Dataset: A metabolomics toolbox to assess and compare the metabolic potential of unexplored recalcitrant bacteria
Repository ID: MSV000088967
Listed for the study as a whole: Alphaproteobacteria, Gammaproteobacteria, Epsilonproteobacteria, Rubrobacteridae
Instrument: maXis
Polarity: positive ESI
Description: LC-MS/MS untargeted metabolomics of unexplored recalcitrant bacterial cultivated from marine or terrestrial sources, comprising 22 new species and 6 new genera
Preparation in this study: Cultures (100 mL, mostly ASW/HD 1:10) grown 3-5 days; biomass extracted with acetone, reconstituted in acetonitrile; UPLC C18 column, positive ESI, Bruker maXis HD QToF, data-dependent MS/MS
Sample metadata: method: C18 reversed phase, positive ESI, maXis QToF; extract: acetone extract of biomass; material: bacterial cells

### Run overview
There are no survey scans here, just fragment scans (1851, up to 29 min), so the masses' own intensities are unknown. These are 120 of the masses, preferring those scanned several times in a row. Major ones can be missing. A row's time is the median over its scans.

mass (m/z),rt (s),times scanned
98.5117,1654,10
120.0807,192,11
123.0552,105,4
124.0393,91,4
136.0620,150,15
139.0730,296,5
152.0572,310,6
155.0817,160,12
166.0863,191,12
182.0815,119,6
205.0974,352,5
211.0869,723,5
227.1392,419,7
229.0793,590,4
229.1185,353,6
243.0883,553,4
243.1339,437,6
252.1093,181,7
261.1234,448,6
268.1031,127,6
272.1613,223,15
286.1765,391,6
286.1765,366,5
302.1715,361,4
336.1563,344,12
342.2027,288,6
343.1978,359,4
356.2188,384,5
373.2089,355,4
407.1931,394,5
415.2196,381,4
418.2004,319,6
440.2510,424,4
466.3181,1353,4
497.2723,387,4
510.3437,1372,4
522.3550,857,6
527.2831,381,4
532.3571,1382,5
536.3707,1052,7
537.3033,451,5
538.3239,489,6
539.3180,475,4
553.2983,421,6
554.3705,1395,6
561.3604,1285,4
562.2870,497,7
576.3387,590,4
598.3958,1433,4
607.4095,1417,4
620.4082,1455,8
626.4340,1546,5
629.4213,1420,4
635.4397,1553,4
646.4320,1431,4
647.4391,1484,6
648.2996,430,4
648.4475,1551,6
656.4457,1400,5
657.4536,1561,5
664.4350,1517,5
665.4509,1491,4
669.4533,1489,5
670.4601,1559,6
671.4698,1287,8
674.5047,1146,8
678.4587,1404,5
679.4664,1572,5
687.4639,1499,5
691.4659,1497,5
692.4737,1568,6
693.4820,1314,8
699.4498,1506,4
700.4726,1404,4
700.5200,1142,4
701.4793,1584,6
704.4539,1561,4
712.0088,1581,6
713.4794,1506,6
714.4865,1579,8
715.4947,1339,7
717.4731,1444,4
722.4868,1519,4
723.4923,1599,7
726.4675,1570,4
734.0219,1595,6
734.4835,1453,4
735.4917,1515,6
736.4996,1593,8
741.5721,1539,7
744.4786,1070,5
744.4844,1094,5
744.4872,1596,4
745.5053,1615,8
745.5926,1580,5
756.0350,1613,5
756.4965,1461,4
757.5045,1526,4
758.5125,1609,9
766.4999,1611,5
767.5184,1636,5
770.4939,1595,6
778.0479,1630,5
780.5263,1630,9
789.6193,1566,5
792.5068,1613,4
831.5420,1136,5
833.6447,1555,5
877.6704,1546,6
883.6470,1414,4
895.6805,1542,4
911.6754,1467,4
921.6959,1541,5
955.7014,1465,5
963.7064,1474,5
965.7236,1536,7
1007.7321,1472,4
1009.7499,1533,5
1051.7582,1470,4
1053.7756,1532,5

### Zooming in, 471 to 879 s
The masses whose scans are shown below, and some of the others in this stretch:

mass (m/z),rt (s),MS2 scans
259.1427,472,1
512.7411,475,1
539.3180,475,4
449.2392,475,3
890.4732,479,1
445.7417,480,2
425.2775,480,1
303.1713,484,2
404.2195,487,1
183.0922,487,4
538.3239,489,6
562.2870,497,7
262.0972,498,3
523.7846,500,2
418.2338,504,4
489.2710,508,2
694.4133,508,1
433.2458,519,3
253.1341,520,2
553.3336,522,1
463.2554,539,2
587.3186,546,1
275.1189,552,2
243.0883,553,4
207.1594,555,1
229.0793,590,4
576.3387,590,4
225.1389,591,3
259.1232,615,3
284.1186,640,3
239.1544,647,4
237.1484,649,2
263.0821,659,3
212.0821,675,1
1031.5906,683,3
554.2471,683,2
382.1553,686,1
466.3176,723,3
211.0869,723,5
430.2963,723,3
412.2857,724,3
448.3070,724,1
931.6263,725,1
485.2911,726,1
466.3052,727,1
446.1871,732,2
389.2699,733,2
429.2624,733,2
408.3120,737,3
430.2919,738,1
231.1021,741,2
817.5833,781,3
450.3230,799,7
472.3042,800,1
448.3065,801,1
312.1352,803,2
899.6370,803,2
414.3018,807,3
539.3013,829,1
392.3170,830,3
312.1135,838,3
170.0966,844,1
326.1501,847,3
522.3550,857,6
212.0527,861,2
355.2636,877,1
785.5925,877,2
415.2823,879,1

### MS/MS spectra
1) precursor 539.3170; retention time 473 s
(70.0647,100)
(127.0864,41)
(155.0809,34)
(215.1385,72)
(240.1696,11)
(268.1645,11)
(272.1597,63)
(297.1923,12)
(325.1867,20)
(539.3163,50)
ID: [M+H]+ of C25H42N6O7; a weak lead is CCC(C)C(NC(=O)C1CCCN1C(=O)CN)C(=O)NCC(=O)N1CCCC1C(=O)NC(C(=O)O)C(C)C or something close to it. Estimated probability 0.51. Likely class: Polypeptides.
Fragment ions: 539.3163 precursor; 325.1867 C15H25N4O4+; 215.1385 C10H19N2O3+; 155.0809 C7H11N2O2+; 127.0864 C6H11N2O+; 70.0647 C4H8N+
Structure candidates for C25H42N6O7 [M+H]+, most likely first: CCC(C)C(NC(=O)C1CCCN1C(=O)CN)C(=O)NCC(=O)N1CCCC1C(=O)NC(C(=O)O)C(C)C, p=0.33; CC(C)CC(NC(=O)C1CCCN1C(=O)CN)C(=O)NCC(=O)N1CCCC1C(=O)NC(C(=O)O)C(C)C (in silico), p=0.05; something else, p=0.62

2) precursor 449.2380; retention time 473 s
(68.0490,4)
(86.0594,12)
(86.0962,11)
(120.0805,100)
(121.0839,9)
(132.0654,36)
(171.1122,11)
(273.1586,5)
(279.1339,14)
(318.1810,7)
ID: Ion C22H33N4O6+, likely [M+H]+ of C22H32N4O6; structure open. Estimated probability 0.99. Likely class: Carboxylic acids and derivatives.
Fragment ions: 318.1810 C17H24N3O3+; 279.1339 C14H19N2O4+; 273.1586 C16H21N2O2+; 171.1122 C8H15N2O2+; 132.0654 C5H10NO3+; 120.0805 C8H10N+; 86.0962 C5H12N+; 86.0594 C4H8NO+
Structure candidates for C22H32N4O6 [M+H]+, most likely first: CC(C)CC(N)C(=O)NCC(=O)NC(Cc1ccccc1)C(=O)N1CC(O)CC1C(=O)O (in silico), p=0.17; something else, p=0.83

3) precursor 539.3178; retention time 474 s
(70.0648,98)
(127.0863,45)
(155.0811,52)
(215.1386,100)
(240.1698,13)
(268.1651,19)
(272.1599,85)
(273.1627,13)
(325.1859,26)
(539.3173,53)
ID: Ion C25H43N6O7+, likely [M+H]+ of C25H42N6O7; structure open. Estimated probability 0.95.
Fragment ions: 539.3173 precursor; 325.1859 C15H25N4O4+; 272.1599 C12H22N3O4+; 268.1651 C13H22N3O3+; 215.1386 C10H19N2O3+; 155.0811 C7H11N2O2+; 127.0863 C6H11N2O+; 70.0648 C4H8N+
Structure candidates for C25H42N6O7 [M+H]+, most likely first: CCC(C)C(NC(=O)C1CCCN1C(=O)CN)C(=O)NCC(=O)N1CCCC1C(=O)NC(C(=O)O)C(C)C, p=0.25; CC(C)CC(NC(=O)C1CCCN1C(=O)CN)C(=O)NCC(=O)N1CCCC1C(=O)NC(C(=O)O)C(C)C (in silico), p=0.06; something else, p=0.69

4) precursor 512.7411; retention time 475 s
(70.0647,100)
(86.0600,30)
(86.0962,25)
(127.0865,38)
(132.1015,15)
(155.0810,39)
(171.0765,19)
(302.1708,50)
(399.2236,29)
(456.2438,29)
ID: Small ions: 171.0765 C7H11N2O3+, 86.0962 C5H12N+, 86.0600 C4H8NO+, 70.0647 C4H8N+. Possible markers: 86.0962 (leucine or isoleucine immonium), 70.0647 (proline immonium).

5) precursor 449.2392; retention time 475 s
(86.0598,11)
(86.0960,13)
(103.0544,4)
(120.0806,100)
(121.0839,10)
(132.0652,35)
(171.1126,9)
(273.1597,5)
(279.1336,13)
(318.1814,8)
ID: Ion C22H33N4O6+, likely [M+H]+ of C22H32N4O6; structure open. Estimated probability 0.99.
Fragment ions: 318.1814 C17H24N3O3+; 279.1336 C14H19N2O4+; 273.1597 C16H21N2O2+; 171.1126 C8H15N2O2+; 132.0652 C5H10NO3+; 120.0806 C8H10N+; 86.0960 C5H12N+; 86.0598 C4H8NO+
Structure candidates for C22H32N4O6 [M+H]+, most likely first: CC(C)CC(N)C(=O)NCC(=O)NC(Cc1ccccc1)C(=O)N1CC(O)CC1C(=O)O (in silico), p=0.17; something else, p=0.83

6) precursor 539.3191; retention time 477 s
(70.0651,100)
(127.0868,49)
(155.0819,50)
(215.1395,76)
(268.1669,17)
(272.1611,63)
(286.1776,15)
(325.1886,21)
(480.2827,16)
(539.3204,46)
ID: [M+H]+ of C25H42N6O7; a weak lead is CCC(C)C(NC(=O)C1CCCN1C(=O)CN)C(=O)NCC(=O)N1CCCC1C(=O)NC(C(=O)O)C(C)C or something close to it. Estimated probability 0.51.
Fragment ions: 539.3204 precursor; 480.2827 C23H38N5O6+ loss of C2H5NO; 325.1886 C15H25N4O4+; 286.1776 C13H24N3O4+; 272.1611 C12H22N3O4+; 268.1669 C13H22N3O3+; 215.1395 C10H19N2O3+; 155.0819 C7H11N2O2+; 127.0868 C6H11N2O+; 70.0651 C4H8N+
Structure candidates for C25H42N6O7 [M+H]+, most likely first: CCC(C)C(NC(=O)C1CCCN1C(=O)CN)C(=O)NCC(=O)N1CCCC1C(=O)NC(C(=O)O)C(C)C, p=0.33; CC(C)CC(NC(=O)C1CCCN1C(=O)CN)C(=O)NCC(=O)N1CCCC1C(=O)NC(C(=O)O)C(C)C (in silico), p=0.05; something else, p=0.62

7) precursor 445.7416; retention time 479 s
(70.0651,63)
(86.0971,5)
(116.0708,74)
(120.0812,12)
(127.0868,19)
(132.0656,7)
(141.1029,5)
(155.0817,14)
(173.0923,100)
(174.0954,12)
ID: Small ions: 141.1029 C7H13N2O+, 132.0656 C5H10NO3+, 120.0812 C8H10N+, 116.0708 C5H10NO2+, 86.0971 C5H12N+, 70.0651 C4H8N+. Possible markers: 70.0651 (proline immonium).

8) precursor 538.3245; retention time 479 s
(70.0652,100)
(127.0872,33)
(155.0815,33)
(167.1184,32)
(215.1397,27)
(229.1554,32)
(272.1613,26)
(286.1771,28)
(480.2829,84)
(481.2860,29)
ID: Ion C26H44N5O7+, likely [M+H]+ of C26H43N5O7; structure open. Estimated probability 0.91.
Fragment ions: 480.2829 C23H38N5O6+ loss of C3H6O; 286.1771 C13H24N3O4+; 272.1613 C12H22N3O4+; 229.1554 C11H21N2O3+; 215.1397 C10H19N2O3+; 167.1184 C9H15N2O+; 155.0815 C7H11N2O2+; 127.0872 C6H11N2O+; 70.0652 C4H8N+

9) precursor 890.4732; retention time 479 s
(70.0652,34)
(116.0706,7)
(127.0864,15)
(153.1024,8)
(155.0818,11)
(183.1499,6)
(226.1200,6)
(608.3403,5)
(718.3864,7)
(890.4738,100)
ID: Small ions: 116.0706 C5H10NO2+, 70.0652 C4H8N+. Possible markers: 70.0652 (proline immonium).

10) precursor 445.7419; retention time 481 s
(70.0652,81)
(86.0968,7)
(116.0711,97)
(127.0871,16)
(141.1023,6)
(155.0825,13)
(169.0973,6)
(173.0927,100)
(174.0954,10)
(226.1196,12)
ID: Small ions: 127.0871 C6H11N2O+, 116.0711 C5H10NO2+, 86.0968 C5H12N+, 70.0652 C4H8N+. Possible markers: 70.0652 (proline immonium).

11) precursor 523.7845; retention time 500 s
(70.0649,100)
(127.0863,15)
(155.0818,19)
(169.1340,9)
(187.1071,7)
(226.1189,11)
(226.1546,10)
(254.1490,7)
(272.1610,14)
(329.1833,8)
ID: Small ions: 70.0649 C4H8N+. Possible markers: 70.0649 (proline immonium).

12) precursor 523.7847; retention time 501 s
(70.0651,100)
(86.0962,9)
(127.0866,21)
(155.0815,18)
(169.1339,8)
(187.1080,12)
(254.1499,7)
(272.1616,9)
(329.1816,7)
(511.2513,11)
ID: Small ions: 86.0962 C5H12N+, 70.0651 C4H8N+. Possible markers: 70.0651 (proline immonium).

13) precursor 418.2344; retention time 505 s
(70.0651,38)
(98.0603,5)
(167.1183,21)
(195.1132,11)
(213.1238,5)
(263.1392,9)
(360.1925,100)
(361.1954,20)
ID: Ion C22H32N3O5+, likely [M+H]+ of C22H31N3O5; structure open. Estimated probability 0.98.
Fragment ions: 360.1925 C19H26N3O4+ loss of C3H6O; 263.1392 C14H19N2O3+; 213.1238 C10H17N2O3+; 195.1132 C10H15N2O2+; 167.1183 C9H15N2O+; 98.0603 C5H8NO+; 70.0651 C4H8N+
Structure candidates for C22H31N3O5 [M+H]+, most likely first: CC(=O)CC(C)(C)NCC(=O)N1CCCC1C(=O)NC(Cc1ccccc1)C(=O)O (in silico), p=0.15; something else, p=0.85

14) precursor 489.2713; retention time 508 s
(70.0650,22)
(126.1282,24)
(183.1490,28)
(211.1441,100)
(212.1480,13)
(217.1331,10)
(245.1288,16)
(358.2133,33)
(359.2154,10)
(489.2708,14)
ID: Ion C25H37N4O6+, likely [M+H]+ of C25H36N4O6; structure open. Estimated probability 0.99.
Fragment ions: 489.2708 precursor; 358.2133 C20H28N3O3+; 245.1288 C14H17N2O2+; 217.1331 C13H17N2O+; 211.1441 C11H19N2O2+; 183.1490 C10H19N2O+; 126.1282 C8H16N+; 70.0650 C4H8N+
Structure candidates for C25H36N4O6 [M+H]+, most likely first: CCC(C)C(N)C(=O)N1CCCC1C(=O)NC(Cc1ccccc1)C(=O)N1CC(O)CC1C(=O)O (in silico), p=0.17; something else, p=0.83

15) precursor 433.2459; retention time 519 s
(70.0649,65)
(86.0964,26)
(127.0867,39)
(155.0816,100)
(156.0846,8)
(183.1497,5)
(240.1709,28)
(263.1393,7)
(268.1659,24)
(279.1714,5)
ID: Ion C22H33N4O5+, likely [M+H]+ of C22H32N4O5; structure open. Estimated probability 0.98.
Fragment ions: 279.1714 C15H23N2O3+; 268.1659 C13H22N3O3+; 263.1393 C14H19N2O3+; 240.1709 C12H22N3O2+; 183.1497 C10H19N2O+; 155.0816 C7H11N2O2+; 127.0867 C6H11N2O+; 86.0964 C5H12N+; 70.0649 C4H8N+

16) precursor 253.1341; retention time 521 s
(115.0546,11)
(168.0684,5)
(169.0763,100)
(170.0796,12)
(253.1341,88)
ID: Ion C16H17N2O+, likely [M+H]+ of C16H16N2O; structure open. Estimated probability 0.78.
Fragment ions: 253.1341 precursor; 169.0763 C11H9N2+ loss of C5H8O; 115.0546 C9H7+

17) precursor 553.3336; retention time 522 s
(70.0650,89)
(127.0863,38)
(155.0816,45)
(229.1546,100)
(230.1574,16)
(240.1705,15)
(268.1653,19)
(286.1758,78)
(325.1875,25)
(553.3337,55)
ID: Ion C26H45N6O7+, likely [M+H]+ of C26H44N6O7; structure open. Estimated probability 0.95.
Fragment ions: 553.3337 precursor; 325.1875 C15H25N4O4+; 286.1758 C13H24N3O4+; 268.1653 C13H22N3O3+; 240.1705 C12H22N3O2+; 229.1546 C11H21N2O3+; 155.0816 C7H11N2O2+; 127.0863 C6H11N2O+; 70.0650 C4H8N+

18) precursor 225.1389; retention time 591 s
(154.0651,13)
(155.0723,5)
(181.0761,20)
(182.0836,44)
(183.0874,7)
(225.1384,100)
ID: [M+H]+ of C15H16N2; a weak lead is 1-butyl-9H-pyrido[3,4-b]indole, CCCCc1nccc2c1[nH]c1ccccc12 or something close to it. Estimated probability 0.51.
Fragment ions: 225.1384 precursor; 182.0836 C12H10N2+•; 181.0761 C12H9N2+ loss of C3H8; 155.0723 C11H9N+•; 154.0651 C11H8N+ loss of C4H9N

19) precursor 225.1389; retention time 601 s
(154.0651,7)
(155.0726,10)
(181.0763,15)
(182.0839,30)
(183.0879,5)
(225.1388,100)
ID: [M+H]+ of C15H16N2; a weak lead is 1-butyl-9H-pyrido[3,4-b]indole, CCCCc1nccc2c1[nH]c1ccccc12 or something close to it. Estimated probability 0.51.
Fragment ions: 225.1388 precursor; 182.0839 C12H10N2+•; 181.0763 C12H9N2+ loss of C3H8; 155.0726 C11H9N+•; 154.0651 C11H8N+ loss of C4H9N

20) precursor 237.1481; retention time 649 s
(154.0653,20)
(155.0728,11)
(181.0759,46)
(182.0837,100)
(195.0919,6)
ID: Reads as calcium adduct ion (CaC8H25N2O3+). Estimated probability 0.64.

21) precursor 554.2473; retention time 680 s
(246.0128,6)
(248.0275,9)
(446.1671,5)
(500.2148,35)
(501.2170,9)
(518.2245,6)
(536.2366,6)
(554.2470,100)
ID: Precursor loses H2O to 536.2366, 2 H2O to 518.2245, 3 H2O to 500.2148.

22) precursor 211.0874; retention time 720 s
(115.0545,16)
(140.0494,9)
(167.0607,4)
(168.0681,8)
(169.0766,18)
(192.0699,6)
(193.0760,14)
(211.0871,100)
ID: [M+H]+ of C13H10N2O; a weak lead is 1-acetyl beta carboline, CC(=O)c1nccc2c1[nH]c1ccccc12 or something close to it. Estimated probability 0.58.
Fragment ions: 211.0871 precursor; 193.0760 C13H9N2+ loss of H2O; 169.0766 C11H9N2+ loss of C2H2O; 168.0681 C11H8N2+•; 167.0607 C11H7N2+ loss of C2H4O; 140.0494 C10H6N+ loss of C3H5NO; 115.0545 C9H7+ loss of C4H4N2O
Structure candidates for C13H10N2O [M+H]+, most likely first: 1-acetyl beta carboline, CC(=O)c1nccc2c1[nH]c1ccccc12, p=0.48; 1-(1H-perimidin-2-yl)ethanone, CC(=O)C1=Nc2cccc3cccc(c23)N1, p=0.06; 1-(9H-pyrido[3,4-b]indol-4-yl)ethanone, CC(=O)c1cncc2[nH]c3ccccc3c12, p=0.03; something else, p=0.43

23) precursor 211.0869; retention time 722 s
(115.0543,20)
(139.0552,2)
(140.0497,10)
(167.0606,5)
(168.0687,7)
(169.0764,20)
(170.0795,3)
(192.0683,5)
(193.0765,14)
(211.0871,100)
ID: [M+H]+ of C13H10N2O; a weak lead is 1-acetyl beta carboline, CC(=O)c1nccc2c1[nH]c1ccccc12 or something close to it. Estimated probability 0.58.
Fragment ions: 211.0871 precursor; 193.0765 C13H9N2+ loss of H2O; 192.0683 C13H8N2+•; 169.0764 C11H9N2+ loss of C2H2O; 168.0687 C11H8N2+•; 167.0606 C11H7N2+ loss of C2H4O; 140.0497 C10H6N+ loss of C3H5NO; 139.0552 C11H7+ loss of C2H4N2O; 115.0543 C9H7+ loss of C4H4N2O
Structure candidates for C13H10N2O [M+H]+, most likely first: 1-acetyl beta carboline, CC(=O)c1nccc2c1[nH]c1ccccc12, p=0.48; 1-(1H-perimidin-2-yl)ethanone, CC(=O)C1=Nc2cccc3cccc(c23)N1, p=0.06; 1-(9H-pyrido[3,4-b]indol-4-yl)ethanone, CC(=O)c1cncc2[nH]c3ccccc3c12, p=0.03; something else, p=0.43

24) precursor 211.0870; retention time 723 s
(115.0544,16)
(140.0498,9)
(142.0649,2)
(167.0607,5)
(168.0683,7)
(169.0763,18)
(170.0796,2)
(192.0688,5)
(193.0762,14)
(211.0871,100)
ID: [M+H]+ of C13H10N2O; a weak lead is 1-acetyl beta carboline, CC(=O)c1nccc2c1[nH]c1ccccc12 or something close to it. Estimated probability 0.58.
Fragment ions: 211.0871 precursor; 193.0762 C13H9N2+ loss of H2O; 192.0688 C13H8N2+•; 169.0763 C11H9N2+ loss of C2H2O; 168.0683 C11H8N2+•; 167.0607 C11H7N2+ loss of C2H4O; 142.0649 C10H8N+ loss of C3H3NO; 140.0498 C10H6N+ loss of C3H5NO; 115.0544 C9H7+ loss of C4H4N2O
Structure candidates for C13H10N2O [M+H]+, most likely first: 1-acetyl beta carboline, CC(=O)c1nccc2c1[nH]c1ccccc12, p=0.48; 1-(1H-perimidin-2-yl)ethanone, CC(=O)C1=Nc2cccc3cccc(c23)N1, p=0.06; 1-(9H-pyrido[3,4-b]indol-4-yl)ethanone, CC(=O)c1cncc2[nH]c3ccccc3c12, p=0.03; something else, p=0.43

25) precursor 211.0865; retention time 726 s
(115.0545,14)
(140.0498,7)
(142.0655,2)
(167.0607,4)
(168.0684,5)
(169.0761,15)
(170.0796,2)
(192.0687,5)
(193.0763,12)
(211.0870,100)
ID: [M+H]+ of C13H10N2O; a weak lead is 1-acetyl beta carboline, CC(=O)c1nccc2c1[nH]c1ccccc12 or something close to it. Estimated probability 0.58.
Fragment ions: 211.0870 precursor; 193.0763 C13H9N2+ loss of H2O; 192.0687 C13H8N2+•; 169.0761 C11H9N2+ loss of C2H2O; 168.0684 C11H8N2+•; 167.0607 C11H7N2+ loss of C2H4O; 142.0655 C10H8N+ loss of C3H3NO; 140.0498 C10H6N+ loss of C3H5NO; 115.0545 C9H7+ loss of C4H4N2O
Structure candidates for C13H10N2O [M+H]+, most likely first: 1-acetyl beta carboline, CC(=O)c1nccc2c1[nH]c1ccccc12, p=0.48; 1-(1H-perimidin-2-yl)ethanone, CC(=O)C1=Nc2cccc3cccc(c23)N1, p=0.06; 1-(9H-pyrido[3,4-b]indol-4-yl)ethanone, CC(=O)c1cncc2[nH]c3ccccc3c12, p=0.03; something else, p=0.43

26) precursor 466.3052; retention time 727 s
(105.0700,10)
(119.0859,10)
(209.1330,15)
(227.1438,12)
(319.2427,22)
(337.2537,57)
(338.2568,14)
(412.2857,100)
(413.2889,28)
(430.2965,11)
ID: Small ions: 119.0859 C9H11+, 105.0700 C8H9+.

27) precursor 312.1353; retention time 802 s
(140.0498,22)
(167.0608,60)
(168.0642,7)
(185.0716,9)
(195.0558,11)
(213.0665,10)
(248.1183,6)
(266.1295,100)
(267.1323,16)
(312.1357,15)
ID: [M+H]+ of C17H17N3O3; best candidate, uncertain: CC(C)C(NC(=O)c1cc2c(cn1)[nH]c1ccccc12)C(=O)O. Estimated probability 0.52.
Fragment ions: 312.1357 precursor; 266.1295 C16H16N3O+ loss of CH2O2; 248.1183 C16H14N3+ loss of CH2O2 + H2O; 213.0665 C12H9N2O2+ loss of C5H9NO; 195.0558 C12H7N2O+; 185.0716 C11H9N2O+; 167.0608 C11H7N2+; 140.0498 C10H6N+
Structure candidates for C17H17N3O3 [M+H]+, most likely first: CC(C)C(NC(=O)c1cc2c(cn1)[nH]c1ccccc12)C(=O)O, p=0.52; something else, p=0.48

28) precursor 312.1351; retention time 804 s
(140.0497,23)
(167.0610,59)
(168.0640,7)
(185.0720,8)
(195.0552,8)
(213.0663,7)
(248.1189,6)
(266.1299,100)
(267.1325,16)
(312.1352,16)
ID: [M+H]+ of C17H17N3O3; best candidate, uncertain: CC(C)C(NC(=O)c1cc2c(cn1)[nH]c1ccccc12)C(=O)O. Estimated probability 0.52.
Fragment ions: 312.1352 precursor; 266.1299 C16H16N3O+ loss of CH2O2; 248.1189 C16H14N3+ loss of CH2O2 + H2O; 213.0663 C12H9N2O2+ loss of C5H9NO; 195.0552 C12H7N2O+; 185.0720 C11H9N2O+; 167.0610 C11H7N2+; 140.0497 C10H6N+
Structure candidates for C17H17N3O3 [M+H]+, most likely first: CC(C)C(NC(=O)c1cc2c(cn1)[nH]c1ccccc12)C(=O)O, p=0.52; something else, p=0.48

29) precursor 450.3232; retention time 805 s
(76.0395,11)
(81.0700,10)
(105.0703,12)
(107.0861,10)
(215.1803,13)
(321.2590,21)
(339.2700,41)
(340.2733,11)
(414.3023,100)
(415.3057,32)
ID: Composition C26H44NO5+; not identified further. This scan alone may not settle the call. Estimated probability 0.98.
Fragment ions: 414.3023 C26H40NO3+ loss of 2 H2O; 339.2700 C24H35O+; 321.2590 C24H33+; 215.1803 C16H23+; 107.0861 C8H11+; 105.0703 C8H9+; 81.0700 C6H9+; 76.0395 C2H6NO2+

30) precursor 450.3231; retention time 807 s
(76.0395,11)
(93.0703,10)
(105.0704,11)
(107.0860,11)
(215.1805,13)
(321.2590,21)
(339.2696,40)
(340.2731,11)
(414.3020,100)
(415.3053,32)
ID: Likely Glycoursodeoxycholic acid, CC(CCC(=O)NCC(=O)O)C1CCC2C3C(O)CC4CC(O)CCC4(C)C3CCC12C (C26H43NO5, [M+H]+). This scan alone may not settle the call. Estimated probability 0.78.
Fragment ions: 414.3020 C26H40NO3+ loss of 2 H2O; 339.2696 C24H35O+; 321.2590 C24H33+; 215.1805 C16H23+; 107.0860 C8H11+; 105.0704 C8H9+; 93.0703 C7H9+; 76.0395 C2H6NO2+
Structure candidates for C26H43NO5 [M+H]+, most likely first: Glycoursodeoxycholic acid, CC(CCC(=O)NCC(=O)O)C1CCC2C3C(O)CC4CC(O)CCC4(C)C3CCC12C, p=0.78; glycodeoxycholic acid, CC(CCC(=O)NCC(=O)O)C1CCC2C3CCC4CC(O)CCC4(C)C3CC(O)C12C, p=0.03; something else, p=0.19

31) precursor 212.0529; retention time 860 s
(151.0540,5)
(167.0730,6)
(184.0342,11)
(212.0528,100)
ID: Ion C13H10NS+, likely [M+H]+ of C13H9NS; structure open. Estimated probability 0.94.
Fragment ions: 212.0528 precursor; 184.0342 C12H8S+•; 167.0730 C12H9N+•; 151.0540 C12H7+ loss of CH3NS
Structure candidates, most likely first: 10H-acridine-9-thione, S=c1c2ccccc2[nH]c2ccccc12 as [M+H]+, p=0.13; 2-phenyl-[1,3]thiazolo[3,2-a]pyridin-4-ium, c1ccc(-c2c[n+]3ccccc3s2)cc1 as [M]+, p=0.04; something else, p=0.83

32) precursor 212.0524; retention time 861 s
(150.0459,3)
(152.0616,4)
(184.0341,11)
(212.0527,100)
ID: Tentative composition C13H10NS+. Estimated probability 0.90.
Fragment ions: 212.0527 precursor; 184.0341 C12H8S+•; 152.0616 C12H8+•

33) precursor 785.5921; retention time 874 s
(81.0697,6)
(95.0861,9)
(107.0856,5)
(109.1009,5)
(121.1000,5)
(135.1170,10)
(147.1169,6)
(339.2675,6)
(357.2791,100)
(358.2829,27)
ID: Composition C48H81O8+; not identified further. Estimated probability 1.00.
Fragment ions: 357.2791 C24H37O2+; 339.2675 C24H35O+; 147.1169 C11H15+; 135.1170 C10H15+; 109.1009 C8H13+; 107.0856 C8H11+; 95.0861 C7H11+; 81.0697 C6H9+

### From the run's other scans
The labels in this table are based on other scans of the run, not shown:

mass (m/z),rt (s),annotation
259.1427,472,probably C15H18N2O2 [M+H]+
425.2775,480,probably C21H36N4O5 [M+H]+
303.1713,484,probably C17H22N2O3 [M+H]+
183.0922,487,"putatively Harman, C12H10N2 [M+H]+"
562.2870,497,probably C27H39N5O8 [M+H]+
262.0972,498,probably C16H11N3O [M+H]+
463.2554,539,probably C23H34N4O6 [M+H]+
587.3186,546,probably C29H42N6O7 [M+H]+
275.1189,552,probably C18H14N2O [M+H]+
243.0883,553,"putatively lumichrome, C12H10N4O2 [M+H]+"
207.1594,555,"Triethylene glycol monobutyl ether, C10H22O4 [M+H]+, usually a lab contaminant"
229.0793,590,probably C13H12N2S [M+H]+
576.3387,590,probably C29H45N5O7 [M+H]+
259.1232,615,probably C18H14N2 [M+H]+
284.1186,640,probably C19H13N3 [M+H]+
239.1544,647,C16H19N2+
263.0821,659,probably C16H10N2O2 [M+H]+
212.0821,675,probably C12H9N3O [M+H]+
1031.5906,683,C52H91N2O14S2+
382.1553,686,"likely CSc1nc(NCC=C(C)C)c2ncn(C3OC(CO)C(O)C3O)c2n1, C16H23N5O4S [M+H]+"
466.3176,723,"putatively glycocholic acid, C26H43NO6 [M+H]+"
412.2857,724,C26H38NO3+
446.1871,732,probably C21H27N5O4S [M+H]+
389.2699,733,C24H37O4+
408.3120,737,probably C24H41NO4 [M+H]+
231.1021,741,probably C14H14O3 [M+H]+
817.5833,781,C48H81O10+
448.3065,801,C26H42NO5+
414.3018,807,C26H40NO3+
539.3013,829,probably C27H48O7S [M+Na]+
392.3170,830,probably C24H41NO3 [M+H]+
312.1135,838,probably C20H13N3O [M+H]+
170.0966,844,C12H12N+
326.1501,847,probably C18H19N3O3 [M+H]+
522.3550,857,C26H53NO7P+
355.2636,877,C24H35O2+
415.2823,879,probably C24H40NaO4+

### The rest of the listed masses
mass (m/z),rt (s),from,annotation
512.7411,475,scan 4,not assigned
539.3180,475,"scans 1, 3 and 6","tentatively CCC(C)C(NC(=O)C1CCCN1C(=O)CN)C(=O)NCC(=O)N1CCCC1C(=O)NC(C(=O)O)C(C)C or an isomer, C25H42N6O7 [M+H]+"
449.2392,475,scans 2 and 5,probably C22H32N4O6 [M+H]+
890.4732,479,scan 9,not assigned
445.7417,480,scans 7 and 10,not assigned
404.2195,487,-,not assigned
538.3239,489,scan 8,probably C26H43N5O7 [M+H]+
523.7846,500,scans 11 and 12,not assigned
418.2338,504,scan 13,probably C22H31N3O5 [M+H]+
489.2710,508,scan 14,probably C25H36N4O6 [M+H]+
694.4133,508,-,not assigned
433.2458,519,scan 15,probably C22H32N4O5 [M+H]+
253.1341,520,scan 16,probably C16H16N2O [M+H]+
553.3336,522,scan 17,probably C26H44N6O7 [M+H]+
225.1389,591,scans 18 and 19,"tentatively 1-butyl-9H-pyrido[3,4-b]indole or an isomer, C15H16N2 [M+H]+"
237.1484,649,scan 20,probably a calcium adduct ion
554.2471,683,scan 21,not assigned
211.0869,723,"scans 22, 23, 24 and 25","tentatively 1-acetyl beta carboline or an isomer, C13H10N2O [M+H]+"
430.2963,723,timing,probably [M+H-2H2O]+ of the molecule that gives 466.3176 (putatively glycocholic acid)
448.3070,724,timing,probably [M+H-H2O]+ of the molecule that gives 466.3176 (putatively glycocholic acid)
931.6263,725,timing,probably [2M+H]+ of the molecule that gives 466.3176 (putatively glycocholic acid)
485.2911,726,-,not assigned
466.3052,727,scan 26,not assigned
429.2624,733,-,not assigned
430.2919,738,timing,probably [M+Na]+ of the molecule that gives 408.3120 (C24H41NO4)
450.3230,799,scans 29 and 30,"likely Glycoursodeoxycholic acid, C26H43NO5 [M+H]+"
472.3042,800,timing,probably [M+Na]+ of the molecule that gives 450.3230 (likely Glycoursodeoxycholic acid)
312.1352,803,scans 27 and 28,"tentatively CC(C)C(NC(=O)c1cc2c(cn1)[nH]c1ccccc12)C(=O)O, C17H17N3O3 [M+H]+"
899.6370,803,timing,probably [2M+H]+ of the molecule that gives 450.3230 (likely Glycoursodeoxycholic acid)
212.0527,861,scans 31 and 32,probably C13H9NS [M+H]+
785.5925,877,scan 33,C48H81O8+

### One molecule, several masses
- At 723 s, 4 masses probably come from one molecule, putatively glycocholic acid (C26H43NO6): 466.3176 [M+H]+, 448.3070 [M+H-H2O]+, 430.2963 [M+H-2H2O]+ and 931.6263 [2M+H]+.
- At 737 s, 2 masses probably come from one molecule, C24H41NO4: 408.3120 [M+H]+ and 430.2919 [M+Na]+.
- At 799 s, 3 masses probably come from one molecule, likely Glycoursodeoxycholic acid (C26H43NO5): 450.3230 [M+H]+, 472.3042 [M+Na]+ and 899.6370 [2M+H]+.